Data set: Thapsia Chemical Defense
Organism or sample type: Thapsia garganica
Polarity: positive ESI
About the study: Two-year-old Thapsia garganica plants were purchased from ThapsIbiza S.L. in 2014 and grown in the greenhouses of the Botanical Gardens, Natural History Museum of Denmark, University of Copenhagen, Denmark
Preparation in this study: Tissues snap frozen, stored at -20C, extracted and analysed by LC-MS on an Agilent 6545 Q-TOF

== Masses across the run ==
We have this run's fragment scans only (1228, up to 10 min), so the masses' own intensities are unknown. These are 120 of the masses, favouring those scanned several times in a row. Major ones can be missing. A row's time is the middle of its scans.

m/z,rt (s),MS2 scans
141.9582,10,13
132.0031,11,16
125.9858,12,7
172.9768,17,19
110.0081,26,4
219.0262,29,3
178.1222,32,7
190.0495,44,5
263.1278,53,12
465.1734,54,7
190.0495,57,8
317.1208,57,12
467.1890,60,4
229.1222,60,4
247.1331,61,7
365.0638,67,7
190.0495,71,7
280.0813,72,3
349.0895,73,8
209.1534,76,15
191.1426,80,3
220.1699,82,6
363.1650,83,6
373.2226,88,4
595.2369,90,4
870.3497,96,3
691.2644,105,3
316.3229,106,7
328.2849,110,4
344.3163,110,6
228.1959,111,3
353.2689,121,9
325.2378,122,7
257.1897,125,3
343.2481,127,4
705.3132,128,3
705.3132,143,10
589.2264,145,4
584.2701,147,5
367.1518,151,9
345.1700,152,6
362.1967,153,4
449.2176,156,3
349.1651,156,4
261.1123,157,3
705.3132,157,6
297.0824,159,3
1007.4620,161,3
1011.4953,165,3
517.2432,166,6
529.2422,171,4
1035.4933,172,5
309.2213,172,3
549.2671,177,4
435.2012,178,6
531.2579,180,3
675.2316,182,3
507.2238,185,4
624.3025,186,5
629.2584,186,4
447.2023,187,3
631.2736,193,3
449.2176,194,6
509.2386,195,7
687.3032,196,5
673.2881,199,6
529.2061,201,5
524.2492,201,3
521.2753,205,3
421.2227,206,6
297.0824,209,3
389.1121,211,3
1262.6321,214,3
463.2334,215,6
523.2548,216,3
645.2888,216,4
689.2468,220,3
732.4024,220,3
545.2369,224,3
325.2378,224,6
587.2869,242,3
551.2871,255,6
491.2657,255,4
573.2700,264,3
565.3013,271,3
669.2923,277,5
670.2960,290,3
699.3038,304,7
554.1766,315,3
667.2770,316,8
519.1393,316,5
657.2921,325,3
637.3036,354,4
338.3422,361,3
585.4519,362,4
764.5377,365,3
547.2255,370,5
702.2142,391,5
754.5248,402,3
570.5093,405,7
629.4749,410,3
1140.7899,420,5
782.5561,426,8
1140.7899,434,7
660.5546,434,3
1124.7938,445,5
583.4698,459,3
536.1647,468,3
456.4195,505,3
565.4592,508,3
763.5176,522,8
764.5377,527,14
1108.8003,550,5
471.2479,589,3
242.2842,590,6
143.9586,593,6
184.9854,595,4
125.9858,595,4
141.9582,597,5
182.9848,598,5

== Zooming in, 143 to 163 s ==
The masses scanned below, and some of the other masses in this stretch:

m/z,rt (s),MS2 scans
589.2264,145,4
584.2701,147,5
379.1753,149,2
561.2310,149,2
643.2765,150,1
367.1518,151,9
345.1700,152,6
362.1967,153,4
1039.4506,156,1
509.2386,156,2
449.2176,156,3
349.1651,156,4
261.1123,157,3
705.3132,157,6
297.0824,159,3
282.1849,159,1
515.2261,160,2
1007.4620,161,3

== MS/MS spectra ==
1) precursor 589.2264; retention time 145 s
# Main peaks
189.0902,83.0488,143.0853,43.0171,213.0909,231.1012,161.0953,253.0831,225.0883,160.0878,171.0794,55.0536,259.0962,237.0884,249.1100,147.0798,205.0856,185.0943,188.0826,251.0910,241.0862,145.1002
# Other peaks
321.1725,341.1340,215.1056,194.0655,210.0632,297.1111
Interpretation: Ion C28H38NaO12+, likely [M+Na]+ of C28H38O12; structure open. Another ion of the same compound would help confirm this.

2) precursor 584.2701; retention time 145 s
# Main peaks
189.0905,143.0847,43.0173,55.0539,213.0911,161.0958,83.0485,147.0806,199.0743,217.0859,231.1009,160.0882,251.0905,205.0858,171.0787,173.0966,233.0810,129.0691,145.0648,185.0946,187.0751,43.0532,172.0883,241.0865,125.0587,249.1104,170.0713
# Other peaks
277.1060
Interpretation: Appears at about the same time as scan 1, and the two masses fit one molecule, C28H38O12, as [M+Na]+ there and [M+NH4]+ here. That would make the ion C28H42NO12+.
Ranked candidates for C28H38O12 [M+NH4]+:
CC=C(C)C(=O)OC1C(C)=C2C(C1OC(C)=O)C(C)(OC(C)=O)CC(OC(=O)CCC)C1(O)C2OC(=O)C1(C)O, p=9%
C=C1C(=O)OC2C=C(C)CCC=C(C(=O)OC)C(OC(=O)CC(C)(C)O)C(OC(=O)C(C)(O)C(C)OC(C)=O)C12, p=3%
something else, p=88%

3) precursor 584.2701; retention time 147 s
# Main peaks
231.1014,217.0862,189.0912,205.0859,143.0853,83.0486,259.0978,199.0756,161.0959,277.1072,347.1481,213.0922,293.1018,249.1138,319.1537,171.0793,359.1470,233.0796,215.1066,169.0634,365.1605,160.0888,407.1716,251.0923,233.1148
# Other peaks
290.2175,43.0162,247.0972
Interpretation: Elutes with scan 1, and together they fit one molecule, C28H38O12, as [M+Na]+ there and [M+NH4]+ here. That would make the ion C28H42NO12+.

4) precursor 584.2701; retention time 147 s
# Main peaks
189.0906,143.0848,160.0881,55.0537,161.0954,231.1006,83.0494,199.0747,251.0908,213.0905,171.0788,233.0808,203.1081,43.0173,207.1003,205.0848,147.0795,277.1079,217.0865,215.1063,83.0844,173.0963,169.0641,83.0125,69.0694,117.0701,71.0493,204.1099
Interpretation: Elutes with scan 1, and together they fit one molecule, C28H38O12, as [M+Na]+ there and [M+NH4]+ here. So this ion is probably C28H42NO12+.
Ranked candidates for C28H38O12 [M+NH4]+:
CC=C(C)C(=O)OC1C(C)=C2C(C1OC(C)=O)C(C)(OC(C)=O)CC(OC(=O)CCC)C1(O)C2OC(=O)C1(C)O, p=9%
C=C1C(=O)OC2C=C(C)CCC=C(C(=O)OC)C(OC(=O)CC(C)(C)O)C(OC(=O)C(C)(O)C(C)OC(C)=O)C12, p=3%
something else, p=88%

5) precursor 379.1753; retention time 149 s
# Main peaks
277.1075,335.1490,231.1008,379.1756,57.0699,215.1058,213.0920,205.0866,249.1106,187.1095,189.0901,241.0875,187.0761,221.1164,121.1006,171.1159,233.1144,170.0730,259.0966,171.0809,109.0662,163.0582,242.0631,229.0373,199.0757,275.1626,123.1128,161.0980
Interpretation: Ion C20H27O7+, likely [M+H]+ of C20H26O7; structure open.

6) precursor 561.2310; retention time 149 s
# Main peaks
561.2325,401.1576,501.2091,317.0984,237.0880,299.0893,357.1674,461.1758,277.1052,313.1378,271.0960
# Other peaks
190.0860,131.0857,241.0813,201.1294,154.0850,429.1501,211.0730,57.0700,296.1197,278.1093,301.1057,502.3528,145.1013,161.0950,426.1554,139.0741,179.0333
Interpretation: Ion C27H38NaO11+, likely [M+Na]+ of C27H38O11; structure open.
Ranked candidates for C27H38O11 [M+Na]+:
CC=C(C)C(=O)OC1C(C)=C2C(C1OC(=O)CC(C)C)C(C)(OC(C)=O)CC(O)C1(O)C2OC(=O)C1(C)O, p=18%
something else, p=82%

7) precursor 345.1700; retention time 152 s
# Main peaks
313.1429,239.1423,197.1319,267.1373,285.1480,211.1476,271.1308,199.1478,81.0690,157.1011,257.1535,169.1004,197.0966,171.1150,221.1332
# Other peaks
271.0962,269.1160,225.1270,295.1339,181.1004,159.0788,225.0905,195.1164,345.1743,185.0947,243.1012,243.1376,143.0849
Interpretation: Ion formula probably C20H25O5+.

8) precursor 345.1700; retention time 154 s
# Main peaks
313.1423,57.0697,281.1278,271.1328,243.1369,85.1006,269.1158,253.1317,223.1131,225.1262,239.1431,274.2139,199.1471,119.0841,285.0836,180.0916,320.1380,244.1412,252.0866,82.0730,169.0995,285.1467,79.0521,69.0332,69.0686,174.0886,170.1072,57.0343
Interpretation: Ion formula C20H25O5+; adduct and structure open.

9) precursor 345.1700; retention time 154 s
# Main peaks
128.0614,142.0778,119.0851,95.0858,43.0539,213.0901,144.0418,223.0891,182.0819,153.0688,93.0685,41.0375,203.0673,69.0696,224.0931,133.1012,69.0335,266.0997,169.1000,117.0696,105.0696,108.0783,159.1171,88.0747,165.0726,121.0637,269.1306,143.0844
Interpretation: Ion formula C20H25O5+; adduct and structure open.
Ranked candidates for C20H24O5 [M+H]+:
CC(C)C1CC2OC23C2(C)CCC4=C(COC4=O)C2CC2OC23C1=O, p=7%
CC(C)C12CC34CC(O3)C3C5=C(CCC3(C)C43OC3C1O2)C(=O)OC5, p=6%
CC(C)C12OC1C1OC13C(=CCC1C4=C(CCC13C)C(=O)OC4)C2O, p=4%
CC(C)C12OC1C=C1C3(C)CCC4=C(COC4=O)C3CC3OC13C2O, p=3%
Kitungolide B, C=C1C2COC(=O)C(=CC=CC(C)(C)O)C2CC2C(C)=CC(=O)OC12, p=3%
something else, p=77%

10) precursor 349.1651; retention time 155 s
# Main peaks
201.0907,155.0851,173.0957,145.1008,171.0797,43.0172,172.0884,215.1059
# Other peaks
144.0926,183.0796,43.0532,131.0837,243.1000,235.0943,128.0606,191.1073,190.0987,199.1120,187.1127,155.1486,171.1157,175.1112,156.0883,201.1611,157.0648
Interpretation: Ion formula probably C19H25O6+.

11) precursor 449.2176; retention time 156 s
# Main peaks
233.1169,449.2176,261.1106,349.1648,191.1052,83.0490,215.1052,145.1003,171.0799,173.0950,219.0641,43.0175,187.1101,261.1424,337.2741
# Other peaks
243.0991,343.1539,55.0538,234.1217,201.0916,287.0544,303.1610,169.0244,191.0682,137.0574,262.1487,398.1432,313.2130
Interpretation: Ion C24H33O8+, likely [M+H]+ of C24H32O8; structure open.

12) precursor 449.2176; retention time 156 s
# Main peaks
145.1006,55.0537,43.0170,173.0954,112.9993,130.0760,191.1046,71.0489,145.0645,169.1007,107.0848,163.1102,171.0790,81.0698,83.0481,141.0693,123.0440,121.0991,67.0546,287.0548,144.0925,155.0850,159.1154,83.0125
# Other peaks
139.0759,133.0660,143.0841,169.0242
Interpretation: Ion C24H33O8+, likely [M+H]+ of C24H32O8; structure open.

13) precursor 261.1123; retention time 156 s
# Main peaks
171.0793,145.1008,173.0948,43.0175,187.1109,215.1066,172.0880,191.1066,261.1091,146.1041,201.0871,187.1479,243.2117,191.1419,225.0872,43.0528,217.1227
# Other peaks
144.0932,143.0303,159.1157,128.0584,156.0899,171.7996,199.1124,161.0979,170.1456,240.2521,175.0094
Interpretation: Ion formula C15H17O4+; adduct and structure open. May be an in-source fragment.

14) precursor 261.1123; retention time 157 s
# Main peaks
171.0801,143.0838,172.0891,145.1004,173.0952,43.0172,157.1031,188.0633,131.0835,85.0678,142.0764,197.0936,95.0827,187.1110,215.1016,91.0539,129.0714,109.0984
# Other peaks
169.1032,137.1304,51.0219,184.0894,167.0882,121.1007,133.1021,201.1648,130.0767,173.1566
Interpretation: Mass differences fit C2H2O3 to 187.1110. Ion formula C15H17O4+; adduct and structure open. A better scan would help confirm this.
Ranked candidates for C15H16O4 [M+H]+:
3,4-epoxydehydroleucodin, C=C1C(=O)OC2C1CCC(C)=C1C(=O)C3OC3(C)C12, p=12%
something else, p=88%

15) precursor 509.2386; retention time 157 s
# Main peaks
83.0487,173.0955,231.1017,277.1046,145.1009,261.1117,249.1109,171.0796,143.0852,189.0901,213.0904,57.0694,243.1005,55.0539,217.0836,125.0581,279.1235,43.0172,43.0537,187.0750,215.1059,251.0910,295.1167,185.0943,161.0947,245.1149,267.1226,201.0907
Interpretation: Ion C26H37O10+, likely [M+H]+ of C26H36O10; structure open.

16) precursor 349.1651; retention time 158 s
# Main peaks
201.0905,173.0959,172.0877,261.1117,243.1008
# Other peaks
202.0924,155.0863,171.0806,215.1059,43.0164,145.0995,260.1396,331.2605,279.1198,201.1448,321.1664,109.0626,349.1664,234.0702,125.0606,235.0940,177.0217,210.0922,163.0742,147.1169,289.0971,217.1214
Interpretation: Ion formula probably C19H25O6+.

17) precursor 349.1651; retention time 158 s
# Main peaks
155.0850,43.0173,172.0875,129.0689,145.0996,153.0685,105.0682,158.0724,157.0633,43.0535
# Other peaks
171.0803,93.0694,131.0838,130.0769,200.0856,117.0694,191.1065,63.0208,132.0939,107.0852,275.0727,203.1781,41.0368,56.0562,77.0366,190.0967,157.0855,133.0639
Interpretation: Ion formula C19H25O6+; adduct and structure open. A better scan would help confirm this.

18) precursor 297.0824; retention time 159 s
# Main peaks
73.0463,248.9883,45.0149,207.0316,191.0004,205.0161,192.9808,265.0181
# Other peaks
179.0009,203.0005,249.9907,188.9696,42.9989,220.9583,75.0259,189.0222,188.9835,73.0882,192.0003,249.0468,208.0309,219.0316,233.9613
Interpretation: Likely siloxane background ion.

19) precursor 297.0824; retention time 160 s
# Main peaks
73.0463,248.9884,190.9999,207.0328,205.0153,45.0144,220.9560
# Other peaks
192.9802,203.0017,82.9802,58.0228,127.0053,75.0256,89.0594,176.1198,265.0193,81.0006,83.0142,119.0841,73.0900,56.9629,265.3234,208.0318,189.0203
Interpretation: Likely siloxane background ion.

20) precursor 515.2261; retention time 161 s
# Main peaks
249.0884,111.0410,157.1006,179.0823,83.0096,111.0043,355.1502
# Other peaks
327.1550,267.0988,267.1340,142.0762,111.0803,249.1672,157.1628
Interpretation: Ion formula probably C26H36NaO9+. Another ion of the same compound would help confirm this.

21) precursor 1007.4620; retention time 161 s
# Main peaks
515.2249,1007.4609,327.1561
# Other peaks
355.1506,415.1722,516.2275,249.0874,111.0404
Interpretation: Ion formula probably C52H72NaO18+.

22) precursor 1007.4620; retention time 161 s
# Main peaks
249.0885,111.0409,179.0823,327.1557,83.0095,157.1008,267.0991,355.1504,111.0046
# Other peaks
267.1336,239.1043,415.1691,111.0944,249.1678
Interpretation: Ion formula probably C52H72NaO18+. A better scan would help confirm this.

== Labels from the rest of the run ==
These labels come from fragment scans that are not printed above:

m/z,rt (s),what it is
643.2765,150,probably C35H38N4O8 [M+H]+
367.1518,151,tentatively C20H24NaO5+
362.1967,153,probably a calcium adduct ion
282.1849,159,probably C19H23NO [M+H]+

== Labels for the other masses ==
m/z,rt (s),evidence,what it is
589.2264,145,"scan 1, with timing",probably [M+Na]+ of the molecule that gives 584.2701 (C28H38O12)
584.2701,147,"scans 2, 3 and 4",probably C28H38O12 [M+NH4]+
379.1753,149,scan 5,probably C20H26O7 [M+H]+
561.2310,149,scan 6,probably C27H38O11 [M+Na]+
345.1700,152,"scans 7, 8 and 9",tentatively C20H25O5+
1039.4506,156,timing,probably [2M+Na]+ of the molecule that gives 509.2386 (C26H36O10)
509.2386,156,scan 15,probably C26H36O10 [M+H]+
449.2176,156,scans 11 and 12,probably C24H32O8 [M+H]+
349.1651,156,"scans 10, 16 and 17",tentatively C19H25O6+
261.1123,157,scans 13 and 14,C15H17O4+
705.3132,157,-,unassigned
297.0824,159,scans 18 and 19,probably a siloxane background ion
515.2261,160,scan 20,tentatively C26H36NaO9+
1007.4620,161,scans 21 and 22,tentatively C52H72NaO18+

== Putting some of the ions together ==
- At 147 s, 2 masses probably come from one molecule, C28H38O12: 584.2701 [M+NH4]+ and 589.2264 [M+Na]+.
- At 156 s, 2 masses probably come from one molecule, C26H36O10: 509.2386 [M+H]+ and 1039.4506 [2M+Na]+.